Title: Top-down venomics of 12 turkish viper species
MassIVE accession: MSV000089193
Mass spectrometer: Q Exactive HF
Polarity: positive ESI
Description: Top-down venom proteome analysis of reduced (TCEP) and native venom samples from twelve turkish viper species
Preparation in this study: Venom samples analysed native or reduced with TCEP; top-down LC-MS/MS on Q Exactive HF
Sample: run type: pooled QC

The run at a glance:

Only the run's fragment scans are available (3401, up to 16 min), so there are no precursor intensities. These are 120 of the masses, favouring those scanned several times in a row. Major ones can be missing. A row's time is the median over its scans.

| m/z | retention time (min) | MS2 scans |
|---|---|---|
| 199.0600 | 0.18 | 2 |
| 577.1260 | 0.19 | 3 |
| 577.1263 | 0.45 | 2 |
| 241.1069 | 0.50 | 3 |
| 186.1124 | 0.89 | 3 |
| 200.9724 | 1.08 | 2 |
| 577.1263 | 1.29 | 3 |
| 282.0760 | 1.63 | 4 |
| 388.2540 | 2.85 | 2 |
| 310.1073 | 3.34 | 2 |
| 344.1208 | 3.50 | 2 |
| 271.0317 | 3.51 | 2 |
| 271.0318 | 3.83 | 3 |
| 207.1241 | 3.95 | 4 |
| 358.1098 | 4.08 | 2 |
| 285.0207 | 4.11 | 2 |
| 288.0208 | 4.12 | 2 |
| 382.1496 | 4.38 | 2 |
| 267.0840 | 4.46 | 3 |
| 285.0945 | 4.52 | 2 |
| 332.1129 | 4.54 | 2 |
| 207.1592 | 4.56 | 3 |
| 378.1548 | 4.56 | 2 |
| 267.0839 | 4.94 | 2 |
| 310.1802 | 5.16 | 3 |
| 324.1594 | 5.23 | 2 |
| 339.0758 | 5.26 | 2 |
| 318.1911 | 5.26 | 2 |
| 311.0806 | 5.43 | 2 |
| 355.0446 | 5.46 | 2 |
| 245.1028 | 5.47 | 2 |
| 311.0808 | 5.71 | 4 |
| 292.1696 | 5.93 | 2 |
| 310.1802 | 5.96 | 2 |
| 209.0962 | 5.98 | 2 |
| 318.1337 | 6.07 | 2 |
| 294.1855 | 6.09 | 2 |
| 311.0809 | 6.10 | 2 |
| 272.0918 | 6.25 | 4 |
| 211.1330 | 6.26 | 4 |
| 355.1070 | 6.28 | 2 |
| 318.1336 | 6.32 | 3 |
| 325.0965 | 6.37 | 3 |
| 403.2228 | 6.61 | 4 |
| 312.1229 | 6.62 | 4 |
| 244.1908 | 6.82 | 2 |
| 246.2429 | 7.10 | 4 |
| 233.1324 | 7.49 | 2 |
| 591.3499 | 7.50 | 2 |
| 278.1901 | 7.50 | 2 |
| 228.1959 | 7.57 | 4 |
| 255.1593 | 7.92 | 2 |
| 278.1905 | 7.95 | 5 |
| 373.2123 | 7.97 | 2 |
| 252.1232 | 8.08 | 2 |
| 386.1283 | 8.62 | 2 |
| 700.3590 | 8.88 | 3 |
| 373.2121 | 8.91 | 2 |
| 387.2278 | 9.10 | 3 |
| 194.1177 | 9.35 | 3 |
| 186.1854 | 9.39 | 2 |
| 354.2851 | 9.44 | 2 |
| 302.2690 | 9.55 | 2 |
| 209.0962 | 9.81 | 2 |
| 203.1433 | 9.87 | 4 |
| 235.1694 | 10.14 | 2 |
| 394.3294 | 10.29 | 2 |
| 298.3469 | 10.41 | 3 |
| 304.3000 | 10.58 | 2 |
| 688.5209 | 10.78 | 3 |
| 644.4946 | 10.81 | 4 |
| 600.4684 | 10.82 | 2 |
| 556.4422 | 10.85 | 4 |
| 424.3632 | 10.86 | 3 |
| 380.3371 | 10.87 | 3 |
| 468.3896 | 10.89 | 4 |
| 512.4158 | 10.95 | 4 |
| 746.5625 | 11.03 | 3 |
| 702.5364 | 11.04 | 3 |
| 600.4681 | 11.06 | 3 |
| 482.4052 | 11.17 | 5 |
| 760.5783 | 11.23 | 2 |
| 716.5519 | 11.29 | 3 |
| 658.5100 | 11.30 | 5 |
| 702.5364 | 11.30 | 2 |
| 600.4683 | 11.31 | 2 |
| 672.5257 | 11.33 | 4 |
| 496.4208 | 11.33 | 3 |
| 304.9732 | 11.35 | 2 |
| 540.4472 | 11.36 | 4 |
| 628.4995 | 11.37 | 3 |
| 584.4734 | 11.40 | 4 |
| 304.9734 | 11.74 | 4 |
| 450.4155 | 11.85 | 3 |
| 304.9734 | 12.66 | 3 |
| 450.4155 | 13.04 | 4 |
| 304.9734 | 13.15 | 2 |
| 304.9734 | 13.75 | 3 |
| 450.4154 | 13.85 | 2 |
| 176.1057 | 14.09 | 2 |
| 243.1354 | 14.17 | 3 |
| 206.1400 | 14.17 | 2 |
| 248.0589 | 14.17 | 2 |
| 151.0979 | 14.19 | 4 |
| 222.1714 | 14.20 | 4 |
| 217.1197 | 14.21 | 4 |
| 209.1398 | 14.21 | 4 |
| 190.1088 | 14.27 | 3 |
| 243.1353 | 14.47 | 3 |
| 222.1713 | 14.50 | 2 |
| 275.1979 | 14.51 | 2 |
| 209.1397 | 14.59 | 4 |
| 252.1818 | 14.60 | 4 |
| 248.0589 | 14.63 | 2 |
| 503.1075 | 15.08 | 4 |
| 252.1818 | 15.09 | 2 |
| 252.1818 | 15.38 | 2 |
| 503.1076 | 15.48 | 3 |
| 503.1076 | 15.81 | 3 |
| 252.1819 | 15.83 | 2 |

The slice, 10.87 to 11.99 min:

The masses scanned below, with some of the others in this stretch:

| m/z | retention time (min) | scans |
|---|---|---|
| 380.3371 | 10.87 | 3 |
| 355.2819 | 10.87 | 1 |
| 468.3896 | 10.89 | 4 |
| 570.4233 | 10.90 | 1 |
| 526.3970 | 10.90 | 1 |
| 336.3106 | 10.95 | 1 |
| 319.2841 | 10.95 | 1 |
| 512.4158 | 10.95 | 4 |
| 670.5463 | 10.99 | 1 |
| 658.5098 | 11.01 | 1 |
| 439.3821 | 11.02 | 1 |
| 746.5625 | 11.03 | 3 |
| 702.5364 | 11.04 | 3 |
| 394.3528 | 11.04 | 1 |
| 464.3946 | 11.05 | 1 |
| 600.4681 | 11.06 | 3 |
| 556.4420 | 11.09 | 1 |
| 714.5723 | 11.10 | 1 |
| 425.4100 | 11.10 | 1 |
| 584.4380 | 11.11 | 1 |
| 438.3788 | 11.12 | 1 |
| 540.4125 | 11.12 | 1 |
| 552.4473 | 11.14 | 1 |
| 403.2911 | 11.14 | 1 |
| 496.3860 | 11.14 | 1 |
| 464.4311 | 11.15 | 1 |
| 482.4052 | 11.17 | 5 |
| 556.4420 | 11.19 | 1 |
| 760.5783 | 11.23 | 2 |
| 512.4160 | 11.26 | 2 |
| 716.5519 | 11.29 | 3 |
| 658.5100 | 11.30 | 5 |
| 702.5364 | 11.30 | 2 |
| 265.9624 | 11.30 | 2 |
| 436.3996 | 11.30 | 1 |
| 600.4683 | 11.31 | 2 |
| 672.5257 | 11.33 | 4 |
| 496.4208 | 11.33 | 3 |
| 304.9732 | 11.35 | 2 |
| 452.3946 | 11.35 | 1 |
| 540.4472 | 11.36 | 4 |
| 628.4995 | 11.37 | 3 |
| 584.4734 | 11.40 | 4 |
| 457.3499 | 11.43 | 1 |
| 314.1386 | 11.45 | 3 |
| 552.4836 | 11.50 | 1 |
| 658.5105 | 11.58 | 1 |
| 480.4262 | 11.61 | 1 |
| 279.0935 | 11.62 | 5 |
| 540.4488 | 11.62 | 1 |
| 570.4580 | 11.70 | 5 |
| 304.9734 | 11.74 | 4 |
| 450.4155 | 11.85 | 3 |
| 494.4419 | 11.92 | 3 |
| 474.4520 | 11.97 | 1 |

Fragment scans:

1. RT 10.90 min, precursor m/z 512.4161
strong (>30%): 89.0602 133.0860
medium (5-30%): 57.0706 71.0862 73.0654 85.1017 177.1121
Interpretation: [M+NH4]+ of C26H54O8; a weak lead is Dodecylheptaglycol, CCCCCCCCCCCCOCCOCCOCCOCCOCCOCCOCCO or something close to it. Class: Organooxygen compounds.
Fragment ions:
- 57.0706: C4H9+
- 71.0862: C5H11+
- 73.0654: C4H9O+
- 85.1017: C6H13+
- 89.0602: C4H9O2+
- 133.0860: C6H13O3+
- 177.1121: C8H17O4+

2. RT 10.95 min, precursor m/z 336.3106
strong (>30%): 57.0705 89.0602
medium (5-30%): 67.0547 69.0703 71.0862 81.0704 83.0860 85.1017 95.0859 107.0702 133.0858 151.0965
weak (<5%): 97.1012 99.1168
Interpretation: Likely Triethylene Glycol Monododecyl Ether, CCCCCCCCCCCCOCCOCCOCCO or a close isomer (C18H38O4, [M+NH4]+). Class: Organooxygen compounds.
Fragment ions:
- 57.0705: C4H9+
- 67.0547: C5H7+
- 69.0703: C5H9+
- 71.0862: C5H11+
- 81.0704: C6H9+
- 83.0860: C6H11+
- 85.1017: C6H13+
- 95.0859: C7H11+
- 97.1012: C7H13+
- 99.1168: C7H15+
- 107.0702: C4H11O3+
- 151.0965: C6H15O4+

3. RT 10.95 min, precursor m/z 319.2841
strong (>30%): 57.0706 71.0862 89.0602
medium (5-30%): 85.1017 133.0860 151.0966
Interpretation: Appears at about the same time as scan 2, and the two masses fit one molecule, C18H38O4, as [M+NH4]+ there and [M+H]+ here. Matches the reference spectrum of Triethylene Glycol Monododecyl Ether. Formula C18H38O4, ion [M+H]+, structure CCCCCCCCCCCCOCCOCCOCCO. Branching and double-bond position are not determined by this spectrum.
Fragment ions:
- 57.0706: C4H9+
- 71.0862: C5H11+
- 85.1017: C6H13+
- 151.0966: C6H15O4+

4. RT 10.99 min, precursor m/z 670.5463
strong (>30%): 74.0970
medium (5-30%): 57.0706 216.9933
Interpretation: Low-mass fragments fit 74.0970 C4H12N+, 57.0706 C4H9+.

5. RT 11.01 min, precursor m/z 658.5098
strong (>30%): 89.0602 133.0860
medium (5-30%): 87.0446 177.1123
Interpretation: Likely formula C33H68O11 ([M+NH4]+, ion C33H72NO11+). Class: Organooxygen compounds.
Possible structures for C33H68O11 [M+NH4]+ (probability):
- 0.18 C13-Alcohol-10-ethoxylate, CCCCCCCCCCCCCOCCOCCOCCOCCOCCOCCOCCOCCOCCOCCO
- 0.18 CCCCCCCCCCCC(C)OCCOCCOCCOCCOCCOCCOCCOCCOCCOCCO
- 0.05 CC(C)CCCCCCCCCCOCCOCCOCCOCCOCCOCCOCCOCCOCCOCCO
- 0.59 not listed
Fragment ions:
- 87.0446: C4H7O2+
- 89.0602: C4H9O2+
- 133.0860: C6H13O3+
- 177.1123: C8H17O4+

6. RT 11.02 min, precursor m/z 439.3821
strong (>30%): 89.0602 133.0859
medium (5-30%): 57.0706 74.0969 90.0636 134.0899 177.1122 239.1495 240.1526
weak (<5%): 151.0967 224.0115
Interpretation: Low-mass fragments fit 89.0602 C4H9O2+, 74.0969 C4H12N+, 57.0706 C4H9+. Commonly read as 89.0602 (polyethylene glycol unit), though other structures fit.

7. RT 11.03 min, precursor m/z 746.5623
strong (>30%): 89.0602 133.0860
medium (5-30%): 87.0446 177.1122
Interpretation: Likely formula C37H76O13 ([M+NH4]+, ion C37H80NO13+). Class: Organooxygen compounds.
Possible structures for C37H76O13 [M+NH4]+ (probability):
- 0.46 CCCCCCCCCCCCCOCCOCCOCCOCCOCCOCCOCCOCCOCCOCCOCCOCCO
- 0.04 CC(C)CCCCCCCCCCOCCOCCOCCOCCOCCOCCOCCOCCOCCOCCOCCOCCO
- 0.50 not listed
Fragment ions:
- 87.0446: C4H7O2+
- 89.0602: C4H9O2+
- 133.0860: C6H13O3+
- 177.1122: C8H17O4+

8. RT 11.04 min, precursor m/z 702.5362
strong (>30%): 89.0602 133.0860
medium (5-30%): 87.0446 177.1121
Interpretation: Tentative composition C35H76NO12+.
Possible structures for C35H72O12 [M+NH4]+ (probability):
- 0.41 CCCCCCCCCCCCCOCCOCCOCCOCCOCCOCCOCCOCCOCCOCCOCCO
- 0.59 not listed
Fragment ions:
- 87.0446: C4H7O2+
- 89.0602: C4H9O2+
- 133.0860: C6H13O3+
- 177.1121: C8H17O4+

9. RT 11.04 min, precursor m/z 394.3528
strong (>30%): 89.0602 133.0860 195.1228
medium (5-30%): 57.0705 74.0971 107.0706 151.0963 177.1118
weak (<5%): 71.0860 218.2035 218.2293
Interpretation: Likely formula C21H44O5 ([M+NH4]+, ion C21H48NO5+). Class: Organooxygen compounds.
Possible structures for C21H44O5 [M+NH4]+ (probability):
- 0.13 2-[2-[2-(2-tridecoxyethoxy)ethoxy]ethoxy]ethanol, CCCCCCCCCCCCCOCCOCCOCCOCCO
- 0.06 2-[2-[2-(2-tridecan-7-yloxyethoxy)ethoxy]ethoxy]ethanol, CCCCCCC(CCCCCC)OCCOCCOCCOCCO
- 0.04 CCCCCCCCCCCC(C)OCCOCCOCCOCCO (in silico)
- 0.77 not listed
Fragment ions:
- 57.0705: C4H9+
- 71.0860: C5H11+
- 107.0706: C4H11O3+
- 151.0963: C6H15O4+
- 195.1228: C8H19O5+

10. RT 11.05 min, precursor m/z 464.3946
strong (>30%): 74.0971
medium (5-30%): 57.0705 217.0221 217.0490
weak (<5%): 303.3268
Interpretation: Composition C25H54NO6+; not identified further. Another ion of the same compound would help confirm this.
Fragment ions:
- 57.0705: C4H9+
- 74.0971: C4H12N+

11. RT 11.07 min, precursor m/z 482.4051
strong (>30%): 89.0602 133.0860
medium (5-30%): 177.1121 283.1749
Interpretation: Likely formula C25H52O7 ([M+NH4]+, ion C25H56NO7+). Class: Organooxygen compounds.
Possible structures for C25H52O7 [M+NH4]+ (probability):
- 0.27 CCCCCCCCCCCCCOCCOCCOCCOCCOCCOCCO
- 0.08 CCCCCCCCCCCC(C)OCCOCCOCCOCCOCCOCCO (in silico)
- 0.65 not listed
Fragment ions:
- 283.1749: C12H27O7+

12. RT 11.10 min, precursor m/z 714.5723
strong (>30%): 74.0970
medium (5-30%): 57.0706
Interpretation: Low-mass fragments fit 74.0970 C4H12N+, 57.0706 C4H9+.

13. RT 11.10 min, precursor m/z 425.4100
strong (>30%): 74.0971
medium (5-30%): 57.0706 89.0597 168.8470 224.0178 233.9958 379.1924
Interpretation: Candidate ion formulas, none certain: C26H53N2O2+ 0.62. The first would be C26H52N2O2 as [M+H]+. If C26H53N2O2+: assigned ions: 74.0971 C4H12N+, 57.0706 C4H9+.

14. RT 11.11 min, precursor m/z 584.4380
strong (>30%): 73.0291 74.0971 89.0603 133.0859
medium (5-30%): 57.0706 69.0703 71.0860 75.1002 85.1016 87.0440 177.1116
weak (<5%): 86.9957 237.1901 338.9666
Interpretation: Composition C29H62NO10+; not identified further.
Fragment ions:
- 57.0706: C4H9+
- 69.0703: C5H9+
- 71.0860: C5H11+
- 73.0291: C3H5O2+
- 85.1016: C6H13+
- 87.0440: C4H7O2+
- 89.0603: C4H9O2+
- 133.0859: C6H13O3+
- 177.1116: C8H17O4+

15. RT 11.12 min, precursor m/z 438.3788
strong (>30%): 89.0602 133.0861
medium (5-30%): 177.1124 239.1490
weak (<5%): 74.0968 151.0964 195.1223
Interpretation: Likely formula C23H48O6 ([M+NH4]+, ion C23H52NO6+). Class: Organooxygen compounds.
Possible structures for C23H48O6 [M+NH4]+ (probability):
- 0.20 2-[2-[2-[2-(2-tridecoxyethoxy)ethoxy]ethoxy]ethoxy]ethanol, CCCCCCCCCCCCCOCCOCCOCCOCCOCCO
- 0.11 CCCCCCCCCCCC(C)OCCOCCOCCOCCOCCO (in silico)
- 0.69 not listed
Fragment ions:
- 151.0964: C6H15O4+
- 195.1223: C8H19O5+
- 239.1490: C10H23O6+

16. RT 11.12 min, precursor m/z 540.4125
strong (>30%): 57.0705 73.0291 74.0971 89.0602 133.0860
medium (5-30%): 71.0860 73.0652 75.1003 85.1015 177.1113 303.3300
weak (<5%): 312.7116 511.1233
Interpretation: Composition C27H58NO9+; not identified further.
Fragment ions:
- 57.0705: C4H9+
- 71.0860: C5H11+
- 73.0291: C3H5O2+
- 73.0652: C4H9O+
- 85.1015: C6H13+
- 89.0602: C4H9O2+
- 133.0860: C6H13O3+

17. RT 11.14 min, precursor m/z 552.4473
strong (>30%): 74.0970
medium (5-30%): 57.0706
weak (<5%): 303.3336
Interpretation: Composition C29H62NO8+; not identified further. Another ion of the same compound would help confirm this.
Fragment ions:
- 57.0706: C4H9+
- 74.0970: C4H12N+

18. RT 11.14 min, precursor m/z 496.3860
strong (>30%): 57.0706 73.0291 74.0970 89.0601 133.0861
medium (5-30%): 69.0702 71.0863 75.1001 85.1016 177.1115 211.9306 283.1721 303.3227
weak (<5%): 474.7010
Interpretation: Low-mass fragments fit 89.0601 C4H9O2+, 85.1016 C6H13+, 74.0970 C4H12N+, 73.0291 C3H5O2+, 71.0863 C5H11+, 69.0702 C5H9+, 57.0706 C4H9+. Commonly read as 89.0601 (polyethylene glycol unit), though other structures fit.

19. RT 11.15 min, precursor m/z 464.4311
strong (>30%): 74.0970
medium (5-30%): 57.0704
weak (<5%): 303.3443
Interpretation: Low-mass fragments fit 74.0970 C4H12N+, 57.0704 C4H9+.

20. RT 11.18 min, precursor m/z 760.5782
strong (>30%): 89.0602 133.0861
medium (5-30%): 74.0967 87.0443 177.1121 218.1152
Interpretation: [M+NH4]+ of C38H78O13; a weak lead is CCCCCCCCCCCCCCOCCOCCOCCOCCOCCOCCOCCOCCOCCOCCOCCOCCO or something close to it. Class: Organooxygen compounds.
Fragment ions:
- 87.0443: C4H7O2+
- 89.0602: C4H9O2+
- 133.0861: C6H13O3+
- 177.1121: C8H17O4+

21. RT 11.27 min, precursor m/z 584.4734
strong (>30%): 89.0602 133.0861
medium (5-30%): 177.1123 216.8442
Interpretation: [M+NH4]+ of C30H62O9; a weak lead is CCCCCCCCCCCCCCOCCOCCOCCOCCOCCOCCOCCOCCO or something close to it. Class: Organooxygen compounds.
Fragment ions:
- 89.0602: C4H9O2+
- 133.0861: C6H13O3+
- 177.1123: C8H17O4+

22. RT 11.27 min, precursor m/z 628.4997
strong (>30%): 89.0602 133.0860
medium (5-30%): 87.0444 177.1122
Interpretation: [M+NH4]+ of C32H66O10; a weak lead is CCCCCCCCCCCCCCOCCOCCOCCOCCOCCOCCOCCOCCOCCO or something close to it. Class: Organooxygen compounds.
Fragment ions:
- 87.0444: C4H7O2+
- 89.0602: C4H9O2+
- 133.0860: C6H13O3+
- 177.1122: C8H17O4+

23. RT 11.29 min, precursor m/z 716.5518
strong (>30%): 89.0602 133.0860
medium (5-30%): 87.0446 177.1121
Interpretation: Likely formula C36H74O12 ([M+NH4]+, ion C36H78NO12+).
Possible structures for C36H74O12 [M+NH4]+ (probability):
- 0.46 CCCCCCCCCCCCCCOCCOCCOCCOCCOCCOCCOCCOCCOCCOCCOCCO
- 0.54 not listed
Fragment ions:
- 87.0446: C4H7O2+
- 89.0602: C4H9O2+
- 133.0860: C6H13O3+
- 177.1121: C8H17O4+

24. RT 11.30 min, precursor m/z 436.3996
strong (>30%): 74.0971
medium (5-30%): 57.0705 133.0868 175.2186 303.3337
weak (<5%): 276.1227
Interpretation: Low-mass fragments fit 133.0868 C6H13O3+, 74.0971 C4H12N+, 57.0705 C4H9+.

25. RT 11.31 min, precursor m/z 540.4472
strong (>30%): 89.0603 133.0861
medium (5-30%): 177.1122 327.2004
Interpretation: [M+NH4]+ of C28H58O8; a weak lead is CCCCCCCCCCCCCCOCCOCCOCCOCCOCCOCCOCCO or something close to it. Class: Organooxygen compounds.

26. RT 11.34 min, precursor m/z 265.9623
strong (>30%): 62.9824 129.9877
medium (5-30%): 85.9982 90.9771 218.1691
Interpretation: Reads as inorganic or metal-containing ion.

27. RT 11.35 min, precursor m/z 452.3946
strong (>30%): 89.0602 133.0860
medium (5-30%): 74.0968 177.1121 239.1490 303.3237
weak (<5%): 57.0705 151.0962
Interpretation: Likely CCCCCCCCCCCCCCOCCOCCOCCOCCOCCO or a close isomer (C24H50O6, [M+NH4]+). Class: Organooxygen compounds.
Fragment ions:
- 57.0705: C4H9+
- 151.0962: C6H15O4+
- 239.1490: C10H23O6+

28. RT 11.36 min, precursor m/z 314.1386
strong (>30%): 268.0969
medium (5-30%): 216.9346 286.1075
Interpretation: [M+H]+ of C18H19NO4; best candidate, uncertain: Coumarin 314, CCOC(=O)c1cc2cc3c4c(c2oc1=O)CCCN4CCC3. Class: Coumarins and derivatives.
Possible structures for C18H19NO4 [M+H]+ (probability):
- 0.55 Coumarin 314, CCOC(=O)c1cc2cc3c4c(c2oc1=O)CCCN4CCC3
- 0.45 not listed
Fragment ions:
- 268.0969: C16H14NO3+
- 286.1075: C16H16NO4+

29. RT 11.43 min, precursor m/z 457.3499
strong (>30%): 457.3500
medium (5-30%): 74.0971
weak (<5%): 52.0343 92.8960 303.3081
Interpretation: Comes out with scan 27, and the two masses fit one molecule, C24H50O6, as [M+NH4]+ there and [M+Na]+ here. So this ion is probably C24H50NaO6+.

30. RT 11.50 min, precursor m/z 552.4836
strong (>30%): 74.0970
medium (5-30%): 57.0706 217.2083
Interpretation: Tentative composition C30H66NO7+. The call may need more than this one scan.
Fragment ions:
- 57.0706: C4H9+

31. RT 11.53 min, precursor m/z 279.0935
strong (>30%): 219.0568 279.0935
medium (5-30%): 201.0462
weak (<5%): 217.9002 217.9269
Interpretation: C18H15OP, seen as [M+H]+; assigned to Triphenylphosphine oxide, O=P(c1ccccc1)(c1ccccc1)c1ccccc1.

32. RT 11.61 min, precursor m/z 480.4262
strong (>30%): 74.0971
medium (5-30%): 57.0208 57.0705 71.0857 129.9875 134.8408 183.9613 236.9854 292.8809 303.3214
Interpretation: Low-mass fragments fit 74.0971 C4H12N+, 71.0857 C5H11+, 57.0705 C4H9+.

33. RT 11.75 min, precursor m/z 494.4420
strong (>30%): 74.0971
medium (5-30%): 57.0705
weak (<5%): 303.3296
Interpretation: Low-mass fragments fit 74.0971 C4H12N+, 57.0705 C4H9+.

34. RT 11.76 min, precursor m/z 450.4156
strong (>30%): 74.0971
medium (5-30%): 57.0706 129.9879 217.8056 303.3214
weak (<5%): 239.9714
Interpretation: Low-mass fragments fit 74.0971 C4H12N+, 57.0706 C4H9+.

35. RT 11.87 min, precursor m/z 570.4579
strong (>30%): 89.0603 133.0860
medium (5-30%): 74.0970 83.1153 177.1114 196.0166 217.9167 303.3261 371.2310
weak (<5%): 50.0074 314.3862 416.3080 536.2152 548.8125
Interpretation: Tentative composition C29H64NO9+. Class: Organooxygen compounds. A better scan would help confirm this.
Possible structures for C29H60O9 [M+NH4]+ (probability):
- 0.14 CCCCCCCCCCCCCOCCOCCOCCOCCOCCOCCOCCOCCO
- 0.86 not listed
Fragment ions:
- 89.0603: C4H9O2+
- 133.0860: C6H13O3+

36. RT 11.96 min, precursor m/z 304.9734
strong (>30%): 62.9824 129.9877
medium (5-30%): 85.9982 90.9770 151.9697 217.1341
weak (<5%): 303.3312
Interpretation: Reads as inorganic or metal-containing ion.

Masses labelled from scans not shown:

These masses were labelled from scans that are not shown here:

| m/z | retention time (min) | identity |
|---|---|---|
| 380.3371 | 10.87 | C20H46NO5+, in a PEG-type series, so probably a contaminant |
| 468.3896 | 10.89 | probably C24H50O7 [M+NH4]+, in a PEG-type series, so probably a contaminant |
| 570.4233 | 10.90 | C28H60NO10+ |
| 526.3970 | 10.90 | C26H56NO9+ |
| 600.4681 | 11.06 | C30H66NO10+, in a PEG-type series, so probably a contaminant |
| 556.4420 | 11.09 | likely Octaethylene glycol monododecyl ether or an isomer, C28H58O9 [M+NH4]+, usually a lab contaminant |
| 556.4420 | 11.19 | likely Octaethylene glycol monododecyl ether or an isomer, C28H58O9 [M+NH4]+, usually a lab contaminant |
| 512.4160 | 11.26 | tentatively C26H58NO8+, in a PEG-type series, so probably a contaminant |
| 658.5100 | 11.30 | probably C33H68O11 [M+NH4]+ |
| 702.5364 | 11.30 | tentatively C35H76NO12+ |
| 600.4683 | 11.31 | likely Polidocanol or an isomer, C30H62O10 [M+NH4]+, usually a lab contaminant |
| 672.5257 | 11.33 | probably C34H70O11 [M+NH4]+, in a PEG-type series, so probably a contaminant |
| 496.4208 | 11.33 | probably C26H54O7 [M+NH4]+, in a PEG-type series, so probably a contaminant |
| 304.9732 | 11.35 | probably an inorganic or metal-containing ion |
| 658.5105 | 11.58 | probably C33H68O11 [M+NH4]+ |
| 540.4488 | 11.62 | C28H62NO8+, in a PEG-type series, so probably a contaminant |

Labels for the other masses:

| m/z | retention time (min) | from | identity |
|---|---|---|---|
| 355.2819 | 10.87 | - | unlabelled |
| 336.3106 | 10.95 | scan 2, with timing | probably [M+NH4]+ of the molecule that gives 319.2841 (putatively Triethylene Glycol Monododecyl Ether or an isomer), usually a lab contaminant |
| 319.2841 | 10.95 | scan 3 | putatively Triethylene Glycol Monododecyl Ether or an isomer, C18H38O4 [M+H]+, usually a lab contaminant |
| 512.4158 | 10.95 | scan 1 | tentatively Dodecylheptaglycol or an isomer, C26H54O8 [M+NH4]+, usually a lab contaminant |
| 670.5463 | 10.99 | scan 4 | unlabelled |
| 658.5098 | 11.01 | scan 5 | probably C33H68O11 [M+NH4]+ |
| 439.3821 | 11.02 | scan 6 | unlabelled |
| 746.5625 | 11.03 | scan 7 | probably C37H76O13 [M+NH4]+ |
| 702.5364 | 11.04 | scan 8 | tentatively C35H76NO12+ |
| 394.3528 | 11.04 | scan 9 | probably C21H44O5 [M+NH4]+ |
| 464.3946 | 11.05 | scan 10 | probably C25H54NO6+ |
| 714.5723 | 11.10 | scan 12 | unlabelled |
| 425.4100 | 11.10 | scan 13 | unlabelled |
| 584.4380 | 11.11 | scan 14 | C29H62NO10+ |
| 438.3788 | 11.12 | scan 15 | probably C23H48O6 [M+NH4]+ |
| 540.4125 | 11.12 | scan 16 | C27H58NO9+ |
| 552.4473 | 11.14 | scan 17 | probably C29H62NO8+ |
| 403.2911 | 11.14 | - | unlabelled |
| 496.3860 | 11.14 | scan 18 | unlabelled |
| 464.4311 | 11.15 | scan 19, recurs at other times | unlabelled (perhaps background, or a peak's tail) |
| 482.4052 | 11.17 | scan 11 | probably C25H52O7 [M+NH4]+ |
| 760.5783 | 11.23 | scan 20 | tentatively CCCCCCCCCCCCCCOCCOCCOCCOCCOCCOCCOCCOCCOCCOCCOCCOCCO or an isomer, C38H78O13 [M+NH4]+, usually a lab contaminant |
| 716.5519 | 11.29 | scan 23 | probably C36H74O12 [M+NH4]+, in a PEG-type series, so probably a contaminant |
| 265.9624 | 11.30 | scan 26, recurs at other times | probably an inorganic or metal-containing ion (perhaps background, or a peak's tail) |
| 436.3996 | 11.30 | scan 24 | unlabelled |
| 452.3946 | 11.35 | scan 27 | likely CCCCCCCCCCCCCCOCCOCCOCCOCCOCCO or an isomer, C24H50O6 [M+NH4]+, usually a lab contaminant |
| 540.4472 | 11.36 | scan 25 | tentatively CCCCCCCCCCCCCCOCCOCCOCCOCCOCCOCCOCCO or an isomer, C28H58O8 [M+NH4]+, usually a lab contaminant |
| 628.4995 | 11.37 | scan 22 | tentatively CCCCCCCCCCCCCCOCCOCCOCCOCCOCCOCCOCCOCCOCCO or an isomer, C32H66O10 [M+NH4]+, usually a lab contaminant |
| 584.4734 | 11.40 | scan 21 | tentatively CCCCCCCCCCCCCCOCCOCCOCCOCCOCCOCCOCCOCCO or an isomer, C30H62O9 [M+NH4]+, usually a lab contaminant |
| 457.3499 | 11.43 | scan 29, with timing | probably [M+Na]+ of the molecule that gives 452.3946 (likely CCCCCCCCCCCCCCOCCOCCOCCOCCOCCO or an isomer), usually a lab contaminant |
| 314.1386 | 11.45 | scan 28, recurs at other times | tentatively Coumarin 314, C18H19NO4 [M+H]+, usually a lab contaminant (perhaps background, or a peak's tail) |
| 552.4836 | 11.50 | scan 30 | tentatively C30H66NO7+ |
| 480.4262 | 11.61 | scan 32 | unlabelled |
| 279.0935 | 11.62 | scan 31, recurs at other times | likely Triphenylphosphine oxide, C18H15OP [M+H]+, usually a lab contaminant (perhaps background, or a peak's tail) |
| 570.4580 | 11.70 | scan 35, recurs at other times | tentatively C29H64NO9+ (perhaps background, or a peak's tail) |
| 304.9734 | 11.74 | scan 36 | probably an inorganic or metal-containing ion |
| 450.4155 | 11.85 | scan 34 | unlabelled |
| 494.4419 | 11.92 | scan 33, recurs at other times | unlabelled (perhaps background, or a peak's tail) |
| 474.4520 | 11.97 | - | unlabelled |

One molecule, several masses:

- At 10.95 min, 2 masses probably come from one molecule, putatively Triethylene Glycol Monododecyl Ether or an isomer (C18H38O4), usually a lab contaminant: 319.2841 [M+H]+ and 336.3106 [M+NH4]+.
- At 11.35 min, 2 masses probably come from one molecule, likely CCCCCCCCCCCCCCOCCOCCOCCOCCOCCO or an isomer (C24H50O6), usually a lab contaminant: 452.3946 [M+NH4]+ and 457.3499 [M+Na]+.